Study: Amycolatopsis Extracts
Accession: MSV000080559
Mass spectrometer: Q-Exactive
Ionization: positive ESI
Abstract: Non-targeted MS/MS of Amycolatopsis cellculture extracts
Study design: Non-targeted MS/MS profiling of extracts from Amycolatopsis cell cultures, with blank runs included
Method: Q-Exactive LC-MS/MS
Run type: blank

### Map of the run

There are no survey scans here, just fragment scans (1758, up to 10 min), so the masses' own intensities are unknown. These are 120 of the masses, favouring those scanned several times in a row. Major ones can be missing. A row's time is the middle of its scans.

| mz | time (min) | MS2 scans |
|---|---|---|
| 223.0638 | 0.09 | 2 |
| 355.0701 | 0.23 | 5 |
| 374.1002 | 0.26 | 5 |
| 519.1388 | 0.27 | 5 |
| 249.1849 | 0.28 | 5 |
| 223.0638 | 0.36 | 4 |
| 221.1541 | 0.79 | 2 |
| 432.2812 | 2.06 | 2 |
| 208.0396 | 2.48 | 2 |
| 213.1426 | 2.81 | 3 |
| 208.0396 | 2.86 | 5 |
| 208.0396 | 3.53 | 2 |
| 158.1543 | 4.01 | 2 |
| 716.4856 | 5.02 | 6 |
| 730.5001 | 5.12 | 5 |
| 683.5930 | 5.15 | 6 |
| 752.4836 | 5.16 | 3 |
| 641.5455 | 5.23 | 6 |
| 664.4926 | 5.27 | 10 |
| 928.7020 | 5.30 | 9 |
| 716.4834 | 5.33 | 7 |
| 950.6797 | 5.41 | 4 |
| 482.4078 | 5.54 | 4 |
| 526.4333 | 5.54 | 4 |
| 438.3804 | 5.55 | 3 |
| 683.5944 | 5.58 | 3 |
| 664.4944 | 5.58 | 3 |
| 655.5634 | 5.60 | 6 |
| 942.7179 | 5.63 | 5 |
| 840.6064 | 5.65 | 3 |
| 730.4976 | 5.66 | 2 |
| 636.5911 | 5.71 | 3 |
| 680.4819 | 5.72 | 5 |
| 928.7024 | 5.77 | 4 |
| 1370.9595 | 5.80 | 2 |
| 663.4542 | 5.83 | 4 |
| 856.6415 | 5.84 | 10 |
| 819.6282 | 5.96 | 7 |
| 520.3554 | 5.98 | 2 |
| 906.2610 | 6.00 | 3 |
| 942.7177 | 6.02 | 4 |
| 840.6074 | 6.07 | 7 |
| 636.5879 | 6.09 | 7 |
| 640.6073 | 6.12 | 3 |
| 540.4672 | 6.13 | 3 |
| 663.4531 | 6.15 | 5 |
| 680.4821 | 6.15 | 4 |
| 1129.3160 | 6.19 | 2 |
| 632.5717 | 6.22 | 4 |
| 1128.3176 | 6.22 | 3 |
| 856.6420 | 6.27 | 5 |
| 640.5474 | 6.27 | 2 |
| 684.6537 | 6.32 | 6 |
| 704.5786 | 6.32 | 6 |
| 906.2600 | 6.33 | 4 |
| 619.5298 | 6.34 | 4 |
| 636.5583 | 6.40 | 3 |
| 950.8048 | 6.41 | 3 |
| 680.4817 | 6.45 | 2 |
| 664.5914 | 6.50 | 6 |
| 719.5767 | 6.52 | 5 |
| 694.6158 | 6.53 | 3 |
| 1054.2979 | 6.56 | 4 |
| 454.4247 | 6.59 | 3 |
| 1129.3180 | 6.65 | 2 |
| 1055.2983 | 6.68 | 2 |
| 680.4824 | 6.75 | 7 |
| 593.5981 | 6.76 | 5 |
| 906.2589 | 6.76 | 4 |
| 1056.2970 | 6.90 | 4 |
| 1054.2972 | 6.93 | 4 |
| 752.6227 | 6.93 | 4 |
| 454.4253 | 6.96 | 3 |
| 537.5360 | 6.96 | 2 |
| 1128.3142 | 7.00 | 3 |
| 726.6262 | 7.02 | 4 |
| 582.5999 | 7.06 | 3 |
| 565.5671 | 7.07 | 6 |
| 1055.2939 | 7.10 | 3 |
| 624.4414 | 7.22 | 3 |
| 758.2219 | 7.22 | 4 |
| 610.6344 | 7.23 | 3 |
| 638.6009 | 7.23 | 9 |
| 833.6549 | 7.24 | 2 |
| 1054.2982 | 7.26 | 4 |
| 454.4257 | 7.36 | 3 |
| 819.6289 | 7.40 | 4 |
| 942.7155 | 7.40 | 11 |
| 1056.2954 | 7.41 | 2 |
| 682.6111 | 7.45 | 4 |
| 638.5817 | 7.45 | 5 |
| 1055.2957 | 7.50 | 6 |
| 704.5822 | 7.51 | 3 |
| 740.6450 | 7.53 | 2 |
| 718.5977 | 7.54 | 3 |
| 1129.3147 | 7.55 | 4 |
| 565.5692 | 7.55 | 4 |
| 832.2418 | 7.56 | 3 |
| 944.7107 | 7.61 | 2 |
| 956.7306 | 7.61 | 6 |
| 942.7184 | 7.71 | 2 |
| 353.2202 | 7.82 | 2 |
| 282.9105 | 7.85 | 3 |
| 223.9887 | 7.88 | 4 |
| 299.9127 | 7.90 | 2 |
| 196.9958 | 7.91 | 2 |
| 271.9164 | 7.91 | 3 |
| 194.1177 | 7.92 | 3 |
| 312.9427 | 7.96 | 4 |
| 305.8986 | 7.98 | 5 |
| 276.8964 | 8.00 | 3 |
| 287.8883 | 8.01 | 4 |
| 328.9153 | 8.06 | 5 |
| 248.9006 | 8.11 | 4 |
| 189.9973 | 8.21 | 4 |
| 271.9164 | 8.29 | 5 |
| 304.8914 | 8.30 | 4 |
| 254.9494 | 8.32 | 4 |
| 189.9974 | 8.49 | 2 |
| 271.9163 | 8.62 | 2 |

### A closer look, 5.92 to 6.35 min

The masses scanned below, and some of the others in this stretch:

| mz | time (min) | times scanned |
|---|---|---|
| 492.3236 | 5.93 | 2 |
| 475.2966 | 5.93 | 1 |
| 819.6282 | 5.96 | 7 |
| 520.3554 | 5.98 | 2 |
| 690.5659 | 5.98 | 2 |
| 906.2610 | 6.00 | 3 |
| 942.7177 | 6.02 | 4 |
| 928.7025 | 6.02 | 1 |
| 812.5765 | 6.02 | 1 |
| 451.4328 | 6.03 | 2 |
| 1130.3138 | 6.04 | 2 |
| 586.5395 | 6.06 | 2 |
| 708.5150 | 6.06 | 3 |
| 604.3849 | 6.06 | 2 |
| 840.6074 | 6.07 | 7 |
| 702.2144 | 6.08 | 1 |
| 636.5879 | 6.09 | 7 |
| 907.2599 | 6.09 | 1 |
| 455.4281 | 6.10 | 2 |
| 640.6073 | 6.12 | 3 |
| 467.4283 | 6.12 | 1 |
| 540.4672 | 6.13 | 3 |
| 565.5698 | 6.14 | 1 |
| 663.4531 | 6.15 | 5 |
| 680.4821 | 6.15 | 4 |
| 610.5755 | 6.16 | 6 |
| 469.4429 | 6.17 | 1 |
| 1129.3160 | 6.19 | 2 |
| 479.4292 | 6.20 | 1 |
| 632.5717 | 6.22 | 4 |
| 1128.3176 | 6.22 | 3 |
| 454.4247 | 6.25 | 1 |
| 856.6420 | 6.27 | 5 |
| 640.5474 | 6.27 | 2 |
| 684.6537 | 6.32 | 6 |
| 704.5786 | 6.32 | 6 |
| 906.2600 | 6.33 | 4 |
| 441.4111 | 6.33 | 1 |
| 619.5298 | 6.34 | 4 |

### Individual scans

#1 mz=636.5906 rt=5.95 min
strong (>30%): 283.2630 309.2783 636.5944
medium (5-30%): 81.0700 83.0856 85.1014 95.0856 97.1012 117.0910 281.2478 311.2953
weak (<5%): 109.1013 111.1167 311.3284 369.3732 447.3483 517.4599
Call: Low-mass fragments fit 97.1012 C7H13+, 95.0856 C7H11+, 85.1014 C6H13+, 83.0856 C6H11+, 81.0700 C6H9+. Ranked ion formulas (unconfirmed): C40H78NO4+, score 0.37. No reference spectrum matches.

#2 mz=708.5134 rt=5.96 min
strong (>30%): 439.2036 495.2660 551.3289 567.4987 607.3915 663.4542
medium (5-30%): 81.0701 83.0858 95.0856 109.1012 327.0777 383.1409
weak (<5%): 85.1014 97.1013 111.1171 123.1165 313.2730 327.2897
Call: Precursor loses C2H7N to 663.4542. Low-mass fragments fit 109.1012 C8H13+, 95.0856 C7H11+, 83.0858 C6H11+, 81.0701 C6H9+. No formula scored well. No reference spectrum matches.

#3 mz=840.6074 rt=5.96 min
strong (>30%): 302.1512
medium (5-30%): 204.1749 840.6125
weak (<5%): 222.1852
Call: Tentative composition C41H87NNaO14+. This ion alone may not settle the call. (p = 0.62).
Peak assignments: 204.1749 C14H22N+ | 222.1852 C14H24NO+ | 840.6125 C41H87NNaO14+ (precursor)

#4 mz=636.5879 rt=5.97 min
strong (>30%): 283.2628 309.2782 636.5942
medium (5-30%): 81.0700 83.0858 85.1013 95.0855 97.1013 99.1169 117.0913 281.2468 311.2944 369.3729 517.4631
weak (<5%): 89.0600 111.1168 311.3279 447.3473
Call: Low-mass fragments fit 99.1169 C7H15+, 97.1013 C7H13+, 95.0855 C7H11+, 85.1013 C6H13+, 83.0858 C6H11+, 81.0700 C6H9+. No formula scored well. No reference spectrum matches.

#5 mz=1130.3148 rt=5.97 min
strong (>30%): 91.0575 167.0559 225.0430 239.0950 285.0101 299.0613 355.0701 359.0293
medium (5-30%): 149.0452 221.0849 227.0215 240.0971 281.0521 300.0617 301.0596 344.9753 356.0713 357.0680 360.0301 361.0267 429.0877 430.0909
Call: Reads as siloxane background ion. (p = 0.95)

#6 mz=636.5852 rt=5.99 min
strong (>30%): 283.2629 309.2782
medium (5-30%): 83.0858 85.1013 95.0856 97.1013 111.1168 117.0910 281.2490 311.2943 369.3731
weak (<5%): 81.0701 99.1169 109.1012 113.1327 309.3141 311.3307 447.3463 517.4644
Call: Low-mass fragments fit 111.1168 C8H15+, 97.1013 C7H13+, 95.0856 C7H11+, 85.1013 C6H13+, 83.0858 C6H11+. No formula scored well. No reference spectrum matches.

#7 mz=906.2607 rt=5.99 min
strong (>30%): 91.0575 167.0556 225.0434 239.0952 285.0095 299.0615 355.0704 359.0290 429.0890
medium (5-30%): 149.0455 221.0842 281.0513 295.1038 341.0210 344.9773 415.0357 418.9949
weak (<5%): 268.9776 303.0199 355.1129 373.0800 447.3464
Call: Reads as siloxane background ion. (p = 0.95)

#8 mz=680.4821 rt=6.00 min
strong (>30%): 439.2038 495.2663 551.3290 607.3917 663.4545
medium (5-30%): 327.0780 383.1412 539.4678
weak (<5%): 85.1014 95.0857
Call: Likely Tris(2,4-di-tert-butylphenyl)phosphate, CC(C)(C)c1ccc(OP(=O)(Oc2ccc(C(C)(C)C)cc2C(C)(C)C)Oc2ccc(C(C)(C)C)cc2C(C)(C)C)c(C(C)(C)C)c1 (C42H63O4P, [M+NH4]+). (p = 0.84). Class: Organic phosphoric acids and derivatives.
Peak assignments: 327.0780 C18H16O4P+ | 383.1412 C22H24O4P+ | 439.2038 C26H32O4P+ | 495.2663 C30H40O4P+ | 551.3290 C34H48O4P+ | 607.3917 C38H56O4P+ loss of C4H11N | 663.4545 C42H64O4P+ loss of NH3
Chance of each structure for C42H63O4P [M+NH4]+: Tris(2,4-di-tert-butylphenyl)phosphate, CC(C)(C)c1ccc(OP(=O)(Oc2ccc(C(C)(C)C)cc2C(C)(C)C)Oc2ccc(C(C)(C)C)cc2C(C)(C)C)c(C(C)(C)C)c1 0.84 | none of these 0.16

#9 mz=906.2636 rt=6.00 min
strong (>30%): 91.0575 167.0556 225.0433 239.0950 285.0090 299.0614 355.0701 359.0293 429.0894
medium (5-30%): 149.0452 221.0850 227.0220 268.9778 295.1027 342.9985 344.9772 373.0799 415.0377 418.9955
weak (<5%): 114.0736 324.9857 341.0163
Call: Reads as siloxane background ion. (p = 0.95)

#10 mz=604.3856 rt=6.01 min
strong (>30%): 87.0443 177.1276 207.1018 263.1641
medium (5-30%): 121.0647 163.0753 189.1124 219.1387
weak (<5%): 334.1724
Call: Likely Cc1cc(CCC(=O)OCCOCCOCCOC(=O)CCc2cc(C)c(O)c(C(C)(C)C)c2)cc(C(C)(C)C)c1O (C34H50O8, [M+NH4]+). (p = 0.84). Class: Benzene and substituted derivatives.
Peak assignments: 87.0443 C4H7O2+ | 121.0647 C8H9O+ | 163.0753 C10H11O2+ | 177.1276 C12H17O+ (*Cc1cc(C)c(O)c(C(C)(C)C)c1) | 189.1124 C9H17O4+ | 207.1018 C12H15O3+ | 219.1387 C14H19O2+ (*C(=O)CCc1cc(C)c(O)c(C(C)(C)C)c1) | 263.1641 C16H23O3+ (*CCOC(=O)CCc1cc(C)c(O)c(C(C)(C)C)c1)
Chance of each structure for C34H50O8 [M+NH4]+: Cc1cc(CCC(=O)OCCOCCOCCOC(=O)CCc2cc(C)c(O)c(C(C)(C)C)c2)cc(C(C)(C)C)c1O 0.84 | none of these 0.16

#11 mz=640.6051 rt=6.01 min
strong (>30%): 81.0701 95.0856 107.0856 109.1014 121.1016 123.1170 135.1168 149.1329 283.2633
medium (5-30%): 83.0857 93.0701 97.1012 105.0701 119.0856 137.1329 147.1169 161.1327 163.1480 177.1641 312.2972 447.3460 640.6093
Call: Ranked ion formulas (unconfirmed): C43H78NO2+, score 0.72. Top candidate: [M+NH4]+ of C43H74O2. If C43H78NO2+: fragments: 283.2633 C18H35O2+, 177.1641 C13H21+, 163.1480 C12H19+, 161.1327 C12H17+, 149.1329 C11H17+, 147.1169 C11H15+, 137.1329 C10H17+, 135.1168 C10H15+, 123.1170 C9H15+, 121.1016 C9H13+, 119.0856 C9H11+, 109.1014 C8H13+, 107.0856 C8H11+, 105.0701 C8H9+, 97.1012 C7H13+, 95.0856 C7H11+, 93.0701 C7H9+, 83.0857 C6H11+, 81.0701 C6H9+. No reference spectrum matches.

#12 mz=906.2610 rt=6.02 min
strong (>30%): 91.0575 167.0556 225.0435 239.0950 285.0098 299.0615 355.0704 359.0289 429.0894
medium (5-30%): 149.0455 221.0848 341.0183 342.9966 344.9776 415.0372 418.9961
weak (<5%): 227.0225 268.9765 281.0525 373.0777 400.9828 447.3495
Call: Reads as siloxane background ion. (p = 0.95)

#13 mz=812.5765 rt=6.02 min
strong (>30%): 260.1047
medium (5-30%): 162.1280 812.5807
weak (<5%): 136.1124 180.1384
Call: Tentative composition C39H83NNaO14+. This ion alone may not settle the call. (p = 0.54).
Peak assignments: 162.1280 C11H16N+ | 180.1384 C11H18NO+ | 812.5807 C39H83NNaO14+ (precursor)

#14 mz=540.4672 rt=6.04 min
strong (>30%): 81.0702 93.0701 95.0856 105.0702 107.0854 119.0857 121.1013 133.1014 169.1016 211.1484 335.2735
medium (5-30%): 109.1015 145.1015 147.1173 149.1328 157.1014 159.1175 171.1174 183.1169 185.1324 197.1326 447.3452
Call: Tentative composition C32H62NO5+. A better scan would help confirm this. (p = 0.62).
Peak assignments: 81.0702 C6H9+ | 93.0701 C7H9+ | 95.0856 C7H11+ | 105.0702 C8H9+ | 107.0854 C8H11+ | 109.1015 C8H13+ | 119.0857 C9H11+ | 121.1013 C9H13+ | 133.1014 C10H13+ | 145.1015 C11H13+ | 147.1173 C11H15+ | 149.1328 C11H17+ | 157.1014 C12H13+ | 159.1175 C12H15+ | 169.1016 C13H13+ | 171.1174 C13H15+ | 183.1169 C14H15+ | 185.1324 C14H17+ | 197.1326 C15H17+ | 211.1484 C16H19+

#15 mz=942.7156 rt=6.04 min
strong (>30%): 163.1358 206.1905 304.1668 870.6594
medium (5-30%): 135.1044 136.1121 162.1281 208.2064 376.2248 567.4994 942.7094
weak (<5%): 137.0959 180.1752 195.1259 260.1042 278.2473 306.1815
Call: Low-mass fragments fit 162.1281 C11H16N+, 136.1121 C9H14N+. No formula scored well. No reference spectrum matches.

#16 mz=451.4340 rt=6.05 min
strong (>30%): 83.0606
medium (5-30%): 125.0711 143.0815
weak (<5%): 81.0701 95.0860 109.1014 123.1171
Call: Low-mass fragments fit 143.0815 C6H11N2O2+, 83.0606 C4H7N2+. No formula scored well. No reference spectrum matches.

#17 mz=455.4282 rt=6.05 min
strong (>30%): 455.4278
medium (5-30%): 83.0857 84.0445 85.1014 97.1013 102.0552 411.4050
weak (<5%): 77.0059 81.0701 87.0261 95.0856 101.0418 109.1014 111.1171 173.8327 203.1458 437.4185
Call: Precursor loses H2O to 437.4185. Low-mass fragments fit 111.1171 C8H15+, 109.1014 C8H13+, 102.0552 C4H8NO2+, 97.1013 C7H13+, 95.0856 C7H11+, 85.1014 C6H13+, 84.0445 C4H6NO+, 83.0857 C6H11+, 81.0701 C6H9+. Often a marker: 84.0445 (glutamate or glutamine fragment); isomers are possible. No formula scored well. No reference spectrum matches.

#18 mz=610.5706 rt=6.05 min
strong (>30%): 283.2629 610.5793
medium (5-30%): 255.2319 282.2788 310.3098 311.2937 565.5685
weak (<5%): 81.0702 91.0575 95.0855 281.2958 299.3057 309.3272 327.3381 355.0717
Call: Ranked ion formulas (unconfirmed): C38H77NO2P+, score 0.10. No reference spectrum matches.

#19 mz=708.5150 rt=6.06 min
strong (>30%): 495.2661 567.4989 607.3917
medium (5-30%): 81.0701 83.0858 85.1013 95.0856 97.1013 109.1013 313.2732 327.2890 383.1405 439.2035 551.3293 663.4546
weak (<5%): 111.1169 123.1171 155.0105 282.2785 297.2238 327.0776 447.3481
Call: Precursor loses C2H7N to 663.4546, C2H8NO4P to 567.4989. Low-mass fragments fit 109.1013 C8H13+, 97.1013 C7H13+, 95.0856 C7H11+, 85.1013 C6H13+, 83.0858 C6H11+, 81.0701 C6H9+. No formula scored well. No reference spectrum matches.

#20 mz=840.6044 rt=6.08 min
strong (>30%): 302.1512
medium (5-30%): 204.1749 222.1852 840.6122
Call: Tentative composition C41H87NNaO14+. This ion alone may not settle the call. (p = 0.55).
Peak assignments: 204.1749 C14H22N+ | 222.1852 C14H24NO+ | 840.6122 C41H87NNaO14+ (precursor)

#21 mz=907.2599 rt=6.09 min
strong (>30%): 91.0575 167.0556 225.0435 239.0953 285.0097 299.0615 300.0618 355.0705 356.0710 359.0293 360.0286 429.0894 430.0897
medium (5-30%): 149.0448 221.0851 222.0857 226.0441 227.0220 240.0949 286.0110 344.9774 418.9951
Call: Reads as siloxane background ion. (p = 0.95)

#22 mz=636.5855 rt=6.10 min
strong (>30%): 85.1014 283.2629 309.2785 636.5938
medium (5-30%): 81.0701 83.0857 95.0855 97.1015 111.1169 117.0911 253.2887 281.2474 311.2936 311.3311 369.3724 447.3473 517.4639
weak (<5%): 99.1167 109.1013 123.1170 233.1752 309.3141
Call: Low-mass fragments fit 111.1169 C8H15+, 97.1015 C7H13+, 95.0855 C7H11+, 85.1014 C6H13+, 83.0857 C6H11+, 81.0701 C6H9+. No formula scored well. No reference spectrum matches.

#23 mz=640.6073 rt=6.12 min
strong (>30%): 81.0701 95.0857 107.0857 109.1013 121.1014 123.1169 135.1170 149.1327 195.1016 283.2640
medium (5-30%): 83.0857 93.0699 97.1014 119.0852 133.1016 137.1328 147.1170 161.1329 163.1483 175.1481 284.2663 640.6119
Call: Low-mass fragments fit 163.1483 C12H19+, 161.1329 C12H17+, 149.1327 C11H17+, 147.1170 C11H15+, 137.1328 C10H17+, 135.1170 C10H15+, 133.1016 C10H13+, 123.1169 C9H15+, 121.1014 C9H13+, 119.0852 C9H11+, 109.1013 C8H13+, 107.0857 C8H11+, 97.1014 C7H13+, 95.0857 C7H11+, 93.0699 C7H9+, 83.0857 C6H11+, 81.0701 C6H9+. Ranked ion formulas (unconfirmed): C43H78NO2+, score 0.32. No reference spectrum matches.

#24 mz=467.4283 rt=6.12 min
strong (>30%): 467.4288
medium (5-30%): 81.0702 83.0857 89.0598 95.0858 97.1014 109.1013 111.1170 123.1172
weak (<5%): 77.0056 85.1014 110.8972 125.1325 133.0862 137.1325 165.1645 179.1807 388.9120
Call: Low-mass fragments fit 165.1645 C12H21+, 137.1325 C10H17+, 125.1325 C9H17+, 123.1172 C9H15+, 111.1170 C8H15+, 109.1013 C8H13+, 97.1014 C7H13+, 95.0858 C7H11+, 89.0598 C4H9O2+, 85.1014 C6H13+, 83.0857 C6H11+, 81.0702 C6H9+. Often a marker: 89.0598 (polyethylene glycol unit); isomers are possible. No formula scored well. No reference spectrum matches.

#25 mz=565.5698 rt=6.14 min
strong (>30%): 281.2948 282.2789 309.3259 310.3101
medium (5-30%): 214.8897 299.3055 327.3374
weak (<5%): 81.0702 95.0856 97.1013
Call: Likely N-[2-(hexadecanoylamino)ethyl]octadecanamide, CCCCCCCCCCCCCCCCCC(=O)NCCNC(=O)CCCCCCCCCCCCCCC or a close isomer (C36H72N2O2, [M+H]+). (p = 0.73).
Peak assignments: 281.2948 C18H37N2+ | 282.2789 C18H36NO+ | 299.3055 C18H39N2O+ | 309.3259 C20H41N2+ | 310.3101 C20H40NO+ | 327.3374 C20H43N2O+

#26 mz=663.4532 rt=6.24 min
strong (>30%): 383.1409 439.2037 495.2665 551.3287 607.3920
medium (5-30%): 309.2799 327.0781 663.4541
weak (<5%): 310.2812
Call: This mass peaks at the same time as that of scan 8, and the two masses fit one molecule, C42H63O4P, as [M+NH4]+ there and [M+H]+ here. [M+H]+, C42H63O4P, CC(C)(C)c1ccc(OP(=O)(Oc2ccc(C(C)(C)C)cc2C(C)(C)C)Oc2ccc(C(C)(C)C)cc2C(C)(C)C)c(C(C)(C)C)c1, Tris(2,4-di-tert-butylphenyl)phosphate [level 2]. Belongs to Organic acids and derivatives > Organic phosphoric acids and derivatives.
Peak assignments: 383.1409 C22H24O4P+ | 439.2037 C26H32O4P+ | 495.2665 C30H40O4P+ | 551.3287 C34H48O4P+ | 607.3920 C38H56O4P+ loss of C4H8 | 663.4541 C42H64O4P+ (precursor)

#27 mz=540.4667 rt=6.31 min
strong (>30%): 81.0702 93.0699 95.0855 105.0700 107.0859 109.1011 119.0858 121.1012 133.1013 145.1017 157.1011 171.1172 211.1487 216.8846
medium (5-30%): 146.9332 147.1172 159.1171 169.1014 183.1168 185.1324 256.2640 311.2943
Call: Tentative composition C32H62NO5+. A better scan would help confirm this. (p = 0.64).
Peak assignments: 81.0702 C6H9+ | 93.0699 C7H9+ | 95.0855 C7H11+ | 105.0700 C8H9+ | 107.0859 C8H11+ | 109.1011 C8H13+ | 119.0858 C9H11+ | 121.1012 C9H13+ | 133.1013 C10H13+ | 145.1017 C11H13+ | 147.1172 C11H15+ | 157.1011 C12H13+ | 159.1171 C12H15+ | 169.1014 C13H13+ | 171.1172 C13H15+ | 183.1168 C14H15+ | 185.1324 C14H17+ | 211.1487 C16H19+ | 256.2640 C16H34NO+ | 311.2943 C20H39O2+

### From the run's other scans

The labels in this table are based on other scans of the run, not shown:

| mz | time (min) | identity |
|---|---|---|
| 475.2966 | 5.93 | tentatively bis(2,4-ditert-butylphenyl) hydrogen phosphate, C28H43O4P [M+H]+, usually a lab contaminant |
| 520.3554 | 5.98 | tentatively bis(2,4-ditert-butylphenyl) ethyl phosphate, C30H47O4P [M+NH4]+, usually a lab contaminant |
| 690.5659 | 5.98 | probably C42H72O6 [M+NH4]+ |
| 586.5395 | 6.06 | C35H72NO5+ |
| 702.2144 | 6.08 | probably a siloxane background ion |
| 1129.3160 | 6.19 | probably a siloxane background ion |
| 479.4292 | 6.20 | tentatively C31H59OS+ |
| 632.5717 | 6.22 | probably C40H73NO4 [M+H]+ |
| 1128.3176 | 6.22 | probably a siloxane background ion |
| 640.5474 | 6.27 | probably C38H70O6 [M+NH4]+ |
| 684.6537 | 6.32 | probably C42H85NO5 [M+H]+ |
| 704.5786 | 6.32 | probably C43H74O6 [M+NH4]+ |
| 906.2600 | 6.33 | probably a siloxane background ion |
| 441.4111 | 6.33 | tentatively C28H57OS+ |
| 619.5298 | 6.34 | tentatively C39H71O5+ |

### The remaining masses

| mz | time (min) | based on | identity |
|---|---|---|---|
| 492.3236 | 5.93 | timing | probably [M+NH4]+ of the molecule that gives 475.2966 (C28H43O4P), usually a lab contaminant |
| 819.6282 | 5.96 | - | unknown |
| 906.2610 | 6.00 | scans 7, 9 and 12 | probably a siloxane background ion |
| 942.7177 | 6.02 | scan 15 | unknown |
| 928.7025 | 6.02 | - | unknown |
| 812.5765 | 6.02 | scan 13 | tentatively C39H83NNaO14+ |
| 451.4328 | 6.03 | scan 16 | unknown |
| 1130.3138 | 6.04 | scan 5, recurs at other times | probably a siloxane background ion (perhaps background, or a peak's tail) |
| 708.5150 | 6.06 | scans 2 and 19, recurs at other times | unknown (perhaps background, or a peak's tail) |
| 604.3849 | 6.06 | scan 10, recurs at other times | likely Cc1cc(CCC(=O)OCCOCCOCCOC(=O)CCc2cc(C)c(O)c(C(C)(C)C)c2)cc(C(C)(C)C)c1O, C34H50O8 [M+NH4]+, usually a lab contaminant (perhaps background, or a peak's tail) |
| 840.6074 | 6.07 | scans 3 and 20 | tentatively C41H87NNaO14+ |
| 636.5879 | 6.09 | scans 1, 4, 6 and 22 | unknown |
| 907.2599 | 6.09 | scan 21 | probably a siloxane background ion |
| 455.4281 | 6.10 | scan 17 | unknown |
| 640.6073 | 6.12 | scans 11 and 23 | unknown |
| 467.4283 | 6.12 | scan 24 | unknown |
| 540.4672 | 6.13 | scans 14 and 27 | tentatively C32H62NO5+ |
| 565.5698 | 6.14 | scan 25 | likely N-[2-(hexadecanoylamino)ethyl]octadecanamide or an isomer, C36H72N2O2 [M+H]+, usually a lab contaminant |
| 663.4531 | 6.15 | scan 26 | putatively Tris(2,4-di-tert-butylphenyl)phosphate, C42H63O4P [M+H]+, usually a lab contaminant |
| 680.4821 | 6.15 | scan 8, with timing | probably [M+NH4]+ of the molecule that gives 663.4531 (putatively Tris(2,4-di-tert-butylphenyl)phosphate), usually a lab contaminant |
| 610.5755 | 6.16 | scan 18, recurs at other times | unknown (perhaps background, or a peak's tail) |
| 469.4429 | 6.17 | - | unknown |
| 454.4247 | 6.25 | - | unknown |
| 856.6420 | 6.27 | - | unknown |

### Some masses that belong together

- At 5.93 min, 2 masses probably come from one molecule, tentatively bis(2,4-ditert-butylphenyl) hydrogen phosphate (C28H43O4P), usually a lab contaminant: 475.2966 [M+H]+ and 492.3236 [M+NH4]+.
- At 6.15 min, 2 masses probably come from one molecule, putatively Tris(2,4-di-tert-butylphenyl)phosphate (C42H63O4P), usually a lab contaminant: 663.4531 [M+H]+ and 680.4821 [M+NH4]+.